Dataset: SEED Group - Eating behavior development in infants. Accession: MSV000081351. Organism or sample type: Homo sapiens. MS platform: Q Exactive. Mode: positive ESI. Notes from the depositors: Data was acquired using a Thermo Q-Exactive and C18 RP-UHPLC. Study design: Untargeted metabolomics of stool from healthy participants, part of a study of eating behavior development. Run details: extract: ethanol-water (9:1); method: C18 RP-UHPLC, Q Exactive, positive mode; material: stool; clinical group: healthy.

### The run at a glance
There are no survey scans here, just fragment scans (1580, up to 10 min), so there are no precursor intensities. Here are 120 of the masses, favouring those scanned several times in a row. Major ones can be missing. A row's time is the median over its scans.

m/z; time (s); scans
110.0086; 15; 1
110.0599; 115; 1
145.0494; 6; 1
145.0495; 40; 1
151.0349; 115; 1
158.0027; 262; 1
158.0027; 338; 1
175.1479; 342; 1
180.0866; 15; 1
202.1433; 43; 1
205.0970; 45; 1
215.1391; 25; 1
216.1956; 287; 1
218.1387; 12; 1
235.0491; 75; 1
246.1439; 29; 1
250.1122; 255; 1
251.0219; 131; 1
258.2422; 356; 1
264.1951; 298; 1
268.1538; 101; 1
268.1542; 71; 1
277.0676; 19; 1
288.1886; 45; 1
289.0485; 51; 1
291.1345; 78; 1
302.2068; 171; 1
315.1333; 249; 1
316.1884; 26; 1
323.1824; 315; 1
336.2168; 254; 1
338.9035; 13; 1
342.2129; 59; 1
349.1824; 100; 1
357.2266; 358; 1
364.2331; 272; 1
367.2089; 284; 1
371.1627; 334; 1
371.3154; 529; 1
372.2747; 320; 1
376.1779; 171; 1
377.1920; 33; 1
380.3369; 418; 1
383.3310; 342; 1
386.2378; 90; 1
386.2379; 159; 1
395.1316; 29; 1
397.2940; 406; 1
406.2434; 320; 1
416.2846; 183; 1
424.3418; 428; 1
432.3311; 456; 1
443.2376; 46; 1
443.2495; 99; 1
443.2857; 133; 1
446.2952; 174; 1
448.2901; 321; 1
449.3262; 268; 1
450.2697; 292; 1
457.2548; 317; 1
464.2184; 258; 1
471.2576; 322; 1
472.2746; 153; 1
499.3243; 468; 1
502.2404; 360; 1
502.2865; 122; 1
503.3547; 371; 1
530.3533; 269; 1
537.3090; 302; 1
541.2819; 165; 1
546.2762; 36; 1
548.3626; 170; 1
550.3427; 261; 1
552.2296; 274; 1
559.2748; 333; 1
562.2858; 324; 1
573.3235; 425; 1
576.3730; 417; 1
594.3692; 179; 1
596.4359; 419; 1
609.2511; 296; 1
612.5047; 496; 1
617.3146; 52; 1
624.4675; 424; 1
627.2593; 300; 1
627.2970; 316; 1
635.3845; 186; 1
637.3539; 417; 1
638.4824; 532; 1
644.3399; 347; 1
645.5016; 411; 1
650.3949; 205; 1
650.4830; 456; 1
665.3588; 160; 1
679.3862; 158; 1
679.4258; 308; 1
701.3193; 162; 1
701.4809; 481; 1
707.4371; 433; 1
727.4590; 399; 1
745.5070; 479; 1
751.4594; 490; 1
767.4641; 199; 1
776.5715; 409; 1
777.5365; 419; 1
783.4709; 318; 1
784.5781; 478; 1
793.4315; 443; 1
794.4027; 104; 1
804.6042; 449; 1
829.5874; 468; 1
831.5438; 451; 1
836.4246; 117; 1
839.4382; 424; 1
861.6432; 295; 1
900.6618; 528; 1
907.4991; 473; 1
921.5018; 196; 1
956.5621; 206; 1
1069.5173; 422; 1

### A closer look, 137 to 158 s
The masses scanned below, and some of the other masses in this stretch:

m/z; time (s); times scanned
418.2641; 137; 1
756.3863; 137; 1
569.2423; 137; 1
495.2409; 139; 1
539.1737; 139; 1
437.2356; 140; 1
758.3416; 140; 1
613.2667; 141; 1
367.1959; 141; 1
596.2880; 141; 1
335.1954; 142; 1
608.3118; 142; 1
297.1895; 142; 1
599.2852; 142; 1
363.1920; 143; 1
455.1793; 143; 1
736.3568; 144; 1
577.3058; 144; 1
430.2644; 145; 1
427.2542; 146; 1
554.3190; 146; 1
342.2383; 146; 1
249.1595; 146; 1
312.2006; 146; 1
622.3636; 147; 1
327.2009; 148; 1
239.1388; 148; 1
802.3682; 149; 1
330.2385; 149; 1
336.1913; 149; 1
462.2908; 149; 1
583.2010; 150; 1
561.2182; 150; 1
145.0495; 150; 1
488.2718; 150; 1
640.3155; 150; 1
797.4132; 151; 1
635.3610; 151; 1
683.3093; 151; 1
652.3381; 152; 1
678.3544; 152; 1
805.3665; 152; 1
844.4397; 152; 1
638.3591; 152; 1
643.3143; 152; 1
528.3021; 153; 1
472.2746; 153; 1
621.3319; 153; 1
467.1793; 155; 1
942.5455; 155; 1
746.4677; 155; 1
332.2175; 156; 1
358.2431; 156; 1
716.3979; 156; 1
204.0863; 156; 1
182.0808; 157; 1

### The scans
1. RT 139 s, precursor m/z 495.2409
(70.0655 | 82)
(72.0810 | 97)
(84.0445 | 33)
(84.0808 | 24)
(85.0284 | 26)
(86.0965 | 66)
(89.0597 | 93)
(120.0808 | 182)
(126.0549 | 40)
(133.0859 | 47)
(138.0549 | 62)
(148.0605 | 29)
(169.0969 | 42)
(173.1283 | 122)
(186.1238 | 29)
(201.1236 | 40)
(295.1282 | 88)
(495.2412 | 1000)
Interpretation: Low-mass fragments fit 173.1283 C8H17N2O2+, 120.0808 C8H10N+, 89.0597 C4H9O2+, 72.0810 C4H10N+, 70.0655 C4H8N+.

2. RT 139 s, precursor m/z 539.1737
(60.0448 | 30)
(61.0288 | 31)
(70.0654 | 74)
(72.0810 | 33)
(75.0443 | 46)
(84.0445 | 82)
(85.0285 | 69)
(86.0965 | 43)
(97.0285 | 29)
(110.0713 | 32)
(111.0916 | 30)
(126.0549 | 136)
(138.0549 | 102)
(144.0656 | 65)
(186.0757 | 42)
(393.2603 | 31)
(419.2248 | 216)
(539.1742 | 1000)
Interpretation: Low-mass fragments fit 138.0549 C7H8NO2+, 126.0549 C6H8NO2+, 85.0285 C4H5O2+, 84.0445 C4H6NO+, 70.0654 C4H8N+.

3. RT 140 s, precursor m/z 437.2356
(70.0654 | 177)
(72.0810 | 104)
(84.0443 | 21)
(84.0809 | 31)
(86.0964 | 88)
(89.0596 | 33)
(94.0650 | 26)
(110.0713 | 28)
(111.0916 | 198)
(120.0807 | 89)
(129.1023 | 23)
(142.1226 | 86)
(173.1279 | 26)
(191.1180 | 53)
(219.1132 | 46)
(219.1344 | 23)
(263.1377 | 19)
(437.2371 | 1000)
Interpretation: Low-mass fragments fit 120.0807 C8H10N+, 111.0916 C6H11N2+, 86.0964 C5H12N+, 72.0810 C4H10N+, 70.0654 C4H8N+.

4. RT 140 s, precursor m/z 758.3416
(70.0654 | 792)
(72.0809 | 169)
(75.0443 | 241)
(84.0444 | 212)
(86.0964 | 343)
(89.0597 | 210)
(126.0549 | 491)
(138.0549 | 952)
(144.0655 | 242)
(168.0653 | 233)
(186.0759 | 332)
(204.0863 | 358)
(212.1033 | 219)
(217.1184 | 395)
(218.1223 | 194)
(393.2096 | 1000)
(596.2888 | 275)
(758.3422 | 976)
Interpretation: Mass differences fit C6H10O5 to 596.2888. Low-mass fragments fit 144.0655 C6H10NO3+, 138.0549 C7H8NO2+, 126.0549 C6H8NO2+, 86.0964 C5H12N+, 70.0654 C4H8N+.

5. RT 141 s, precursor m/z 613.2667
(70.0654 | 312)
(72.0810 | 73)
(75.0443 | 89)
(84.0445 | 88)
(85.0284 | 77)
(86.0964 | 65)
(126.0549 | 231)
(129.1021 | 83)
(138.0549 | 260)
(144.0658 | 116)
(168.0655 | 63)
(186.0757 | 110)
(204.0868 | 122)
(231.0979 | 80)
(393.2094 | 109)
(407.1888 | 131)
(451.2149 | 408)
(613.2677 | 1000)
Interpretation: Mass differences fit C6H10O5 to 451.2149. Low-mass fragments fit 144.0658 C6H10NO3+, 138.0549 C7H8NO2+, 126.0549 C6H8NO2+, 75.0443 C3H7O2+, 70.0654 C4H8N+.

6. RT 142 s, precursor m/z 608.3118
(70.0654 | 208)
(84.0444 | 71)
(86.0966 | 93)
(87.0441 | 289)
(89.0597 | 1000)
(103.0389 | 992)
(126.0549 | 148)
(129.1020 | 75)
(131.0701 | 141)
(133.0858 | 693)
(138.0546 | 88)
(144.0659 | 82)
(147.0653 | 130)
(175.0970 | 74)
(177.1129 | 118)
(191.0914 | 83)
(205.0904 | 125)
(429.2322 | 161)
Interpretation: Low-mass fragments fit 126.0549 C6H8NO2+, 103.0389 C4H7O3+, 89.0597 C4H9O2+, 87.0441 C4H7O2+, 70.0654 C4H8N+.

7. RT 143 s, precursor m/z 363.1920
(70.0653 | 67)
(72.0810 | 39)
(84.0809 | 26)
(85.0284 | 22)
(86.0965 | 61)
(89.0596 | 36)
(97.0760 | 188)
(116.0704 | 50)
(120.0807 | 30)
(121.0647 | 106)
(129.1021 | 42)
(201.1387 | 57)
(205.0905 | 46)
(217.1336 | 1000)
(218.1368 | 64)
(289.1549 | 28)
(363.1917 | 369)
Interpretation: Mass differences fit C6H10O4 to 217.1336. Low-mass fragments fit 121.0647 C8H9O+, 116.0704 C5H10NO2+, 97.0760 C5H9N2+, 86.0965 C5H12N+, 70.0653 C4H8N+. Tentative formulas, best first: C19H27N2O5+ 0.17.

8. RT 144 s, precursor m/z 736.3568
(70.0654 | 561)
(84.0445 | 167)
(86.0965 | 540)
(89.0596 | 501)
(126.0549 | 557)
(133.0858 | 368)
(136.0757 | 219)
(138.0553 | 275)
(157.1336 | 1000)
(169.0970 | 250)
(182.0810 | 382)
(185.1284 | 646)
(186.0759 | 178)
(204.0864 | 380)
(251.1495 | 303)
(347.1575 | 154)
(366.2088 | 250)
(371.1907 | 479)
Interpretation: Low-mass fragments fit 157.1336 C8H17N2O+, 126.0549 C6H8NO2+, 89.0596 C4H9O2+, 86.0965 C5H12N+, 70.0654 C4H8N+.

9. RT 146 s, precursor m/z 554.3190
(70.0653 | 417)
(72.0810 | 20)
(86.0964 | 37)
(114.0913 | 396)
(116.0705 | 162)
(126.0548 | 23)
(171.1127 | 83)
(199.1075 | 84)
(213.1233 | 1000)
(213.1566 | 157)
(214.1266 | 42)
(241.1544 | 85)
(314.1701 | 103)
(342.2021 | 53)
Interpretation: Low-mass fragments fit 171.1127 C8H15N2O2+, 116.0705 C5H10NO2+, 114.0913 C6H12NO+, 70.0653 C4H8N+.

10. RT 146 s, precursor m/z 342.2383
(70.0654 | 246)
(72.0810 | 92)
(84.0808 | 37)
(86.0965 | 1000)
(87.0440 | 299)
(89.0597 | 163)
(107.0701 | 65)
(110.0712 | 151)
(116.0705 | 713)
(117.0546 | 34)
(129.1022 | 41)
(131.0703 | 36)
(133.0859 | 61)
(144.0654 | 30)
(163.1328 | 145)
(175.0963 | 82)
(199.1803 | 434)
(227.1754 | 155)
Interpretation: Peaks explained: 227.1754 C12H23N2O2+, 199.1803 C11H23N2O+, 116.0705 C5H10NO2+, 87.0440 C4H7O2+, 86.0965 C5H12N+, 70.0654 C4H8N+. [M+H]+ of C17H31N3O4; a weak lead is Ile-Ile-Pro, CCC(C)C(N)C(=O)NC(C(=O)N1CCCC1C(=O)O)C(C)CC or something close to it. Class: Carboxylic acids and derivatives.
Ranked candidates for C17H31N3O4 [M+H]+:
- Ile-Ile-Pro, CCC(C)C(N)C(=O)NC(C(=O)N1CCCC1C(=O)O)C(C)CC (0.24)
- Ile-Leu-Pro, CCC(C)C(N)C(=O)NC(CC(C)C)C(=O)N1CCCC1C(=O)O (0.08)
- Leu-Ile-Pro, CCC(C)C(NC(=O)C(N)CC(C)C)C(=O)N1CCCC1C(=O)O (0.05)
- Leu-Leu-Pro, CC(C)CC(N)C(=O)NC(CC(C)C)C(=O)N1CCCC1C(=O)O (0.05)
- none of these (0.58)

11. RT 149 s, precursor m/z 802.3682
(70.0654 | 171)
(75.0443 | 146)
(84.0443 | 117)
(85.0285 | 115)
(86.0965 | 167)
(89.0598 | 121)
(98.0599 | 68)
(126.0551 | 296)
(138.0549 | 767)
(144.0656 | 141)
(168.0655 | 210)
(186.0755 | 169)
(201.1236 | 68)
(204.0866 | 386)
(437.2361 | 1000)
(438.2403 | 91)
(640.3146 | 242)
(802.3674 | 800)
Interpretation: Mass differences fit C6H10O5 to 640.3146. Low-mass fragments fit 168.0655 C8H10NO3+, 138.0549 C7H8NO2+, 126.0551 C6H8NO2+, 86.0965 C5H12N+, 70.0654 C4H8N+.

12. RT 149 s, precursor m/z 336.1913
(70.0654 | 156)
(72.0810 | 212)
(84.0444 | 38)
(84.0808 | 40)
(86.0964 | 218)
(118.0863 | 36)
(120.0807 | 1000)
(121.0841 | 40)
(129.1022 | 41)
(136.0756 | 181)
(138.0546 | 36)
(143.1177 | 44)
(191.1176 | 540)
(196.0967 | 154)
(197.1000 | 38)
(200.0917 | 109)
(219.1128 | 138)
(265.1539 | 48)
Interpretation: [M+H]+ of C17H25N3O4; a weak lead is Ala-Phe-Val, CC(N)C(=O)NC(Cc1ccccc1)C(=O)NC(C(=O)O)C(C)C or something close to it.

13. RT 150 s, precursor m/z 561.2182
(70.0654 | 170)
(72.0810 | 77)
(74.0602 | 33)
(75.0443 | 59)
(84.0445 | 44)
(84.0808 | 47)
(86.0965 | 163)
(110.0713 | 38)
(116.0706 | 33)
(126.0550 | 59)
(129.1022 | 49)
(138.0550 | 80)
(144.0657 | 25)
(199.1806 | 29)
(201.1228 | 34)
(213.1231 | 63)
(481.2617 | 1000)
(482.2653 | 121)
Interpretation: Mass differences fit SO3 to 481.2617. Low-mass fragments fit 138.0550 C7H8NO2+, 86.0965 C5H12N+, 75.0443 C3H7O2+, 72.0810 C4H10N+, 70.0654 C4H8N+.

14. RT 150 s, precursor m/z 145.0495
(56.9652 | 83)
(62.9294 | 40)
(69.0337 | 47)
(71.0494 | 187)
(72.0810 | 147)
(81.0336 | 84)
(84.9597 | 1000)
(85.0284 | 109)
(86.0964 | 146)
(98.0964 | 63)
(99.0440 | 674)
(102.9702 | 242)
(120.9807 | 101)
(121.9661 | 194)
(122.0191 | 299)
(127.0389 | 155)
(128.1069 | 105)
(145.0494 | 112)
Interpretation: Mass differences fit H2O to 127.0389, CH2O2 to 99.0440, C2H4O2 to 85.0284, C2H2O3 to 71.0494. Low-mass fragments fit 127.0389 C6H7O3+, 99.0440 C5H7O2+, 85.0284 C4H5O2+, 81.0336 C5H5O+, 71.0494 C4H7O+.

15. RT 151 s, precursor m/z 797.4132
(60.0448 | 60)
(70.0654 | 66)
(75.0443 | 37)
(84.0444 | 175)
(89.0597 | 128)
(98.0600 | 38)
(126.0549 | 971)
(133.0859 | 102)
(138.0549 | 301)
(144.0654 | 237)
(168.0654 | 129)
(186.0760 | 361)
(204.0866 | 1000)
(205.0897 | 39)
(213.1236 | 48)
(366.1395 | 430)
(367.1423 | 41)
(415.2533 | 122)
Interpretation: Low-mass fragments fit 168.0654 C8H10NO3+, 144.0654 C6H10NO3+, 138.0549 C7H8NO2+, 126.0549 C6H8NO2+, 84.0444 C4H6NO+.

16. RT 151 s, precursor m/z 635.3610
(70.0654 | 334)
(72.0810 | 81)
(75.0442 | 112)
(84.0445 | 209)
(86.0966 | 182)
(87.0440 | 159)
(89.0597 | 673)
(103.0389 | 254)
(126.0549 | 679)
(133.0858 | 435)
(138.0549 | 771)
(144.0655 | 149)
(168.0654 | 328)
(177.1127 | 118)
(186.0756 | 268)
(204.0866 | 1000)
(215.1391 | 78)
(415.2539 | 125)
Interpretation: C26H55N2O15+; most likely C26H51NO15 as [M+NH4]+. No structure assigned. Class: Organooxygen compounds.
Ranked candidates for C26H51NO15 [M+NH4]+:
- CC(=O)NC1C(OCCOCCOCCOCCOCCOCCOCCOCCOCCO)OC(CO)C(O)C1O (in silico) (0.17)
- none of these (0.83)

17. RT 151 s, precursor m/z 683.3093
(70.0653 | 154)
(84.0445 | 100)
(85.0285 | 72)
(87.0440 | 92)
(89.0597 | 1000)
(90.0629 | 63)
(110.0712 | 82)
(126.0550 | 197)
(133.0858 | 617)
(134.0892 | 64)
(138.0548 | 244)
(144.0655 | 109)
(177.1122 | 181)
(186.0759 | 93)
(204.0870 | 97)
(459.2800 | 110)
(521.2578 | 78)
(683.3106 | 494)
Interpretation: Low-mass fragments fit 144.0655 C6H10NO3+, 138.0548 C7H8NO2+, 126.0550 C6H8NO2+, 89.0597 C4H9O2+, 70.0653 C4H8N+. Tentative formulas, best first: C26H47N6O15+ 0.11.

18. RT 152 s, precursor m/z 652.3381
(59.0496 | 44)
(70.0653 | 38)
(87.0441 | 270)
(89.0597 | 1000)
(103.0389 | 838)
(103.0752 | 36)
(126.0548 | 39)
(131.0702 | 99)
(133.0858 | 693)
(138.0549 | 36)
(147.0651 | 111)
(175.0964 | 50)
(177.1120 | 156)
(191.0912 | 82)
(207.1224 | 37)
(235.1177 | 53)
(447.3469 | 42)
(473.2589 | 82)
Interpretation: C26H54NO17+; most likely C26H50O17 as [M+NH4]+. No structure assigned. This scan alone may not settle the call.
Ranked candidates for C26H50O17 [M+NH4]+:
- O=C(O)C1OC(OCCOCCOCCOCCOCCOCCOCCOCCOCCOCCO)C(O)C(O)C1O (in silico) (0.11)
- none of these (0.89)

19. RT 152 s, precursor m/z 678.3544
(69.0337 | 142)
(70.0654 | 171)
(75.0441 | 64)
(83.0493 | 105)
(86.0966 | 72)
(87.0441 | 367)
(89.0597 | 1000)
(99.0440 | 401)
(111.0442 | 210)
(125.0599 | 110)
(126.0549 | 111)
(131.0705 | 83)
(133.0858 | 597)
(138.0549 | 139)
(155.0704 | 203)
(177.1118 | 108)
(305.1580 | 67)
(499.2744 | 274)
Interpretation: Low-mass fragments fit 155.0704 C8H11O3+, 111.0442 C6H7O2+, 99.0440 C5H7O2+, 89.0597 C4H9O2+, 87.0441 C4H7O2+. Tentative formulas, best first: C28H56NO17+ 0.45.

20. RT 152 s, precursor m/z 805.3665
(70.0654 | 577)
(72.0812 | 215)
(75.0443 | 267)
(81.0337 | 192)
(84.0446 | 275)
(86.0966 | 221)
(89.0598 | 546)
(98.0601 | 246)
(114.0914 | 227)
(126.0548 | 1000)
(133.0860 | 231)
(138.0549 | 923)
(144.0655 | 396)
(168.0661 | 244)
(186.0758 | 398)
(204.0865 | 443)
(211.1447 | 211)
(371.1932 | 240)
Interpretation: Low-mass fragments fit 144.0655 C6H10NO3+, 138.0549 C7H8NO2+, 126.0548 C6H8NO2+, 89.0598 C4H9O2+, 70.0654 C4H8N+.

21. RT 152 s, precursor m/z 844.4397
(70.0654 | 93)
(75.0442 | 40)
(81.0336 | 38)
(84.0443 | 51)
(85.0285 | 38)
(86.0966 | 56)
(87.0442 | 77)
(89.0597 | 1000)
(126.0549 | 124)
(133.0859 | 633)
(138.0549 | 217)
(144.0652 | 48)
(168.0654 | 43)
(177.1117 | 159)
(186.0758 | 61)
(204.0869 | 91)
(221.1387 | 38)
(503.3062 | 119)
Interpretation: Low-mass fragments fit 138.0549 C7H8NO2+, 126.0549 C6H8NO2+, 89.0597 C4H9O2+, 87.0442 C4H7O2+, 70.0654 C4H8N+.

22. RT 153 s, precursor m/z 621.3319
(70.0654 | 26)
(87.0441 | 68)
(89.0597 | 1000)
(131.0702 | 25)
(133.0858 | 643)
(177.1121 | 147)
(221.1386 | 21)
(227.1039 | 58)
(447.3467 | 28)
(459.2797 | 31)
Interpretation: C26H53O16+; most likely C26H52O16 as [M+H]+. No structure assigned. Class: Organooxygen compounds.
Ranked candidates for C26H52O16 [M+H]+:
- OCCOCCOCCOCCOCCOCCOCCOCCOCCOCCOC1OC(CO)C(O)C(O)C1O (in silico) (0.19)
- OCCOCCOCCOCCOCCOCCOCCOCCOCCOCCOCC1OC(O)C(O)C(O)C1O (0.03)
- none of these (0.78)

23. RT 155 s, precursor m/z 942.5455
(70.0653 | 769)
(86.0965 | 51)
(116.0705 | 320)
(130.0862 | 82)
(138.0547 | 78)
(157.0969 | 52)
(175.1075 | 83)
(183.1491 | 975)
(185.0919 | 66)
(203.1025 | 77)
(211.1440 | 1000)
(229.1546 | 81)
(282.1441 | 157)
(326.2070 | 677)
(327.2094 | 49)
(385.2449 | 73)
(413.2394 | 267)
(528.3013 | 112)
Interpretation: Low-mass fragments fit 157.0969 C7H13N2O2+, 138.0547 C7H8NO2+, 130.0862 C6H12NO2+, 116.0705 C5H10NO2+, 70.0653 C4H8N+.

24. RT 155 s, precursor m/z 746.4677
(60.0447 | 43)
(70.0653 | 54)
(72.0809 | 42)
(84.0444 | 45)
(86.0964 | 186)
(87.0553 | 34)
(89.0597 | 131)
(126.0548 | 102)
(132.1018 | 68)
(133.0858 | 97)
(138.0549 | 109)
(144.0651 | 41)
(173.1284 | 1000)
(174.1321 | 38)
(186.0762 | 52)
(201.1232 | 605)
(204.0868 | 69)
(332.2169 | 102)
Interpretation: Low-mass fragments fit 173.1284 C8H17N2O2+, 138.0549 C7H8NO2+, 126.0548 C6H8NO2+, 89.0597 C4H9O2+, 86.0964 C5H12N+.

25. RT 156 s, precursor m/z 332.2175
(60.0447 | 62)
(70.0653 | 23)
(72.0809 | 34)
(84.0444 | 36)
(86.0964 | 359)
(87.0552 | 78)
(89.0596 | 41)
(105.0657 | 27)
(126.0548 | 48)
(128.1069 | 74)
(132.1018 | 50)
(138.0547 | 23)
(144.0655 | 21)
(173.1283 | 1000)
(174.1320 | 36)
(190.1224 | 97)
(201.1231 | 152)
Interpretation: C15H30N3O5+; most likely C15H29N3O5 as [M+H]+. No structure assigned. Class: Carboxylic acids and derivatives.
Ranked candidates for C15H29N3O5 [M+H]+:
- Ser-Ile-Ile, CCC(C)C(NC(=O)C(NC(=O)C(N)CO)C(C)CC)C(=O)O (0.16)
- Ser-Ile-Leu, CCC(C)C(NC(=O)C(N)CO)C(=O)NC(CC(C)C)C(=O)O (0.10)
- Ser-Leu-Leu, CC(C)CC(NC(=O)C(CC(C)C)NC(=O)C(N)CO)C(=O)O (0.04)
- Ser-Leu-Ile, CCC(C)C(NC(=O)C(CC(C)C)NC(=O)C(N)CO)C(=O)O (0.04)
- none of these (0.66)

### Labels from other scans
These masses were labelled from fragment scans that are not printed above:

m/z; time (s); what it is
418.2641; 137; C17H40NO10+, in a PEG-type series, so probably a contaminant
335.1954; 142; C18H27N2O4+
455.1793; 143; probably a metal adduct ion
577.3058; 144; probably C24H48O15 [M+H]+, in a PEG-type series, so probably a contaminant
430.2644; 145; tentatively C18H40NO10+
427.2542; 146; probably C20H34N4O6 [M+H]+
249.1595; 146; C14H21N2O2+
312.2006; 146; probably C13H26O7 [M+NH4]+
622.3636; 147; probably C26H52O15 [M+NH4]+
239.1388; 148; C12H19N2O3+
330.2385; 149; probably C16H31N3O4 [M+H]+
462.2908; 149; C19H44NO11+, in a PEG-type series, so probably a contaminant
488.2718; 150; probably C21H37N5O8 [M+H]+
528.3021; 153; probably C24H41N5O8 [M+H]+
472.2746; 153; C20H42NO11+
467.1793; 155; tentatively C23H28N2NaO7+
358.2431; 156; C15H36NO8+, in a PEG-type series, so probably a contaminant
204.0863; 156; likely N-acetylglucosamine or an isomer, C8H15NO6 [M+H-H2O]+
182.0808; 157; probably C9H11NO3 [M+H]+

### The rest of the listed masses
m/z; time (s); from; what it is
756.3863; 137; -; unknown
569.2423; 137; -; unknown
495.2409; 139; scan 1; unknown
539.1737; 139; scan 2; unknown
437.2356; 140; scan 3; unknown
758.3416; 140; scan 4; unknown
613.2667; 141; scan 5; unknown
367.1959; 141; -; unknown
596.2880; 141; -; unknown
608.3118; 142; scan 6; unknown
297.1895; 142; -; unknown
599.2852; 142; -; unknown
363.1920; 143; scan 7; unknown
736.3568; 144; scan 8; unknown
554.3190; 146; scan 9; unknown
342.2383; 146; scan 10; tentatively Ile-Ile-Pro or an isomer, C17H31N3O4 [M+H]+
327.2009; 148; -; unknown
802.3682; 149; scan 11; unknown
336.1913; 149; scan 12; tentatively Ala-Phe-Val or an isomer, C17H25N3O4 [M+H]+
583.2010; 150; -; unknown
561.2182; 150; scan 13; unknown
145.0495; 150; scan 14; unknown
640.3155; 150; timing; probably [M+Na]+ of the molecule that gives 635.3610 (C26H51NO15)
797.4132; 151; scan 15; unknown
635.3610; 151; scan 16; probably C26H51NO15 [M+NH4]+
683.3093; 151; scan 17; unknown
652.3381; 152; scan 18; probably C26H50O17 [M+NH4]+
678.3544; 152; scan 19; unknown
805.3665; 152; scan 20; unknown
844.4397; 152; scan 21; unknown
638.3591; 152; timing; probably [M+NH4]+ of the molecule that gives 621.3319 (C26H52O16), in a PEG-type series, so probably a contaminant
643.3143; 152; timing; probably [M+Na]+ of the molecule that gives 621.3319 (C26H52O16), in a PEG-type series, so probably a contaminant
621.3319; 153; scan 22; probably C26H52O16 [M+H]+, in a PEG-type series, so probably a contaminant
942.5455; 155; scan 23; unknown
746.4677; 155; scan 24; unknown
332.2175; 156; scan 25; probably C15H29N3O5 [M+H]+
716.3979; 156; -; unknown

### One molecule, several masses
- At 151 s, 2 masses probably come from one molecule, C26H51NO15: 635.3610 [M+NH4]+ and 640.3155 [M+Na]+.
- At 153 s, 3 masses probably come from one molecule, C26H52O16, in a PEG-type series, so probably a contaminant: 621.3319 [M+H]+, 643.3143 [M+Na]+ and 638.3591 [M+NH4]+.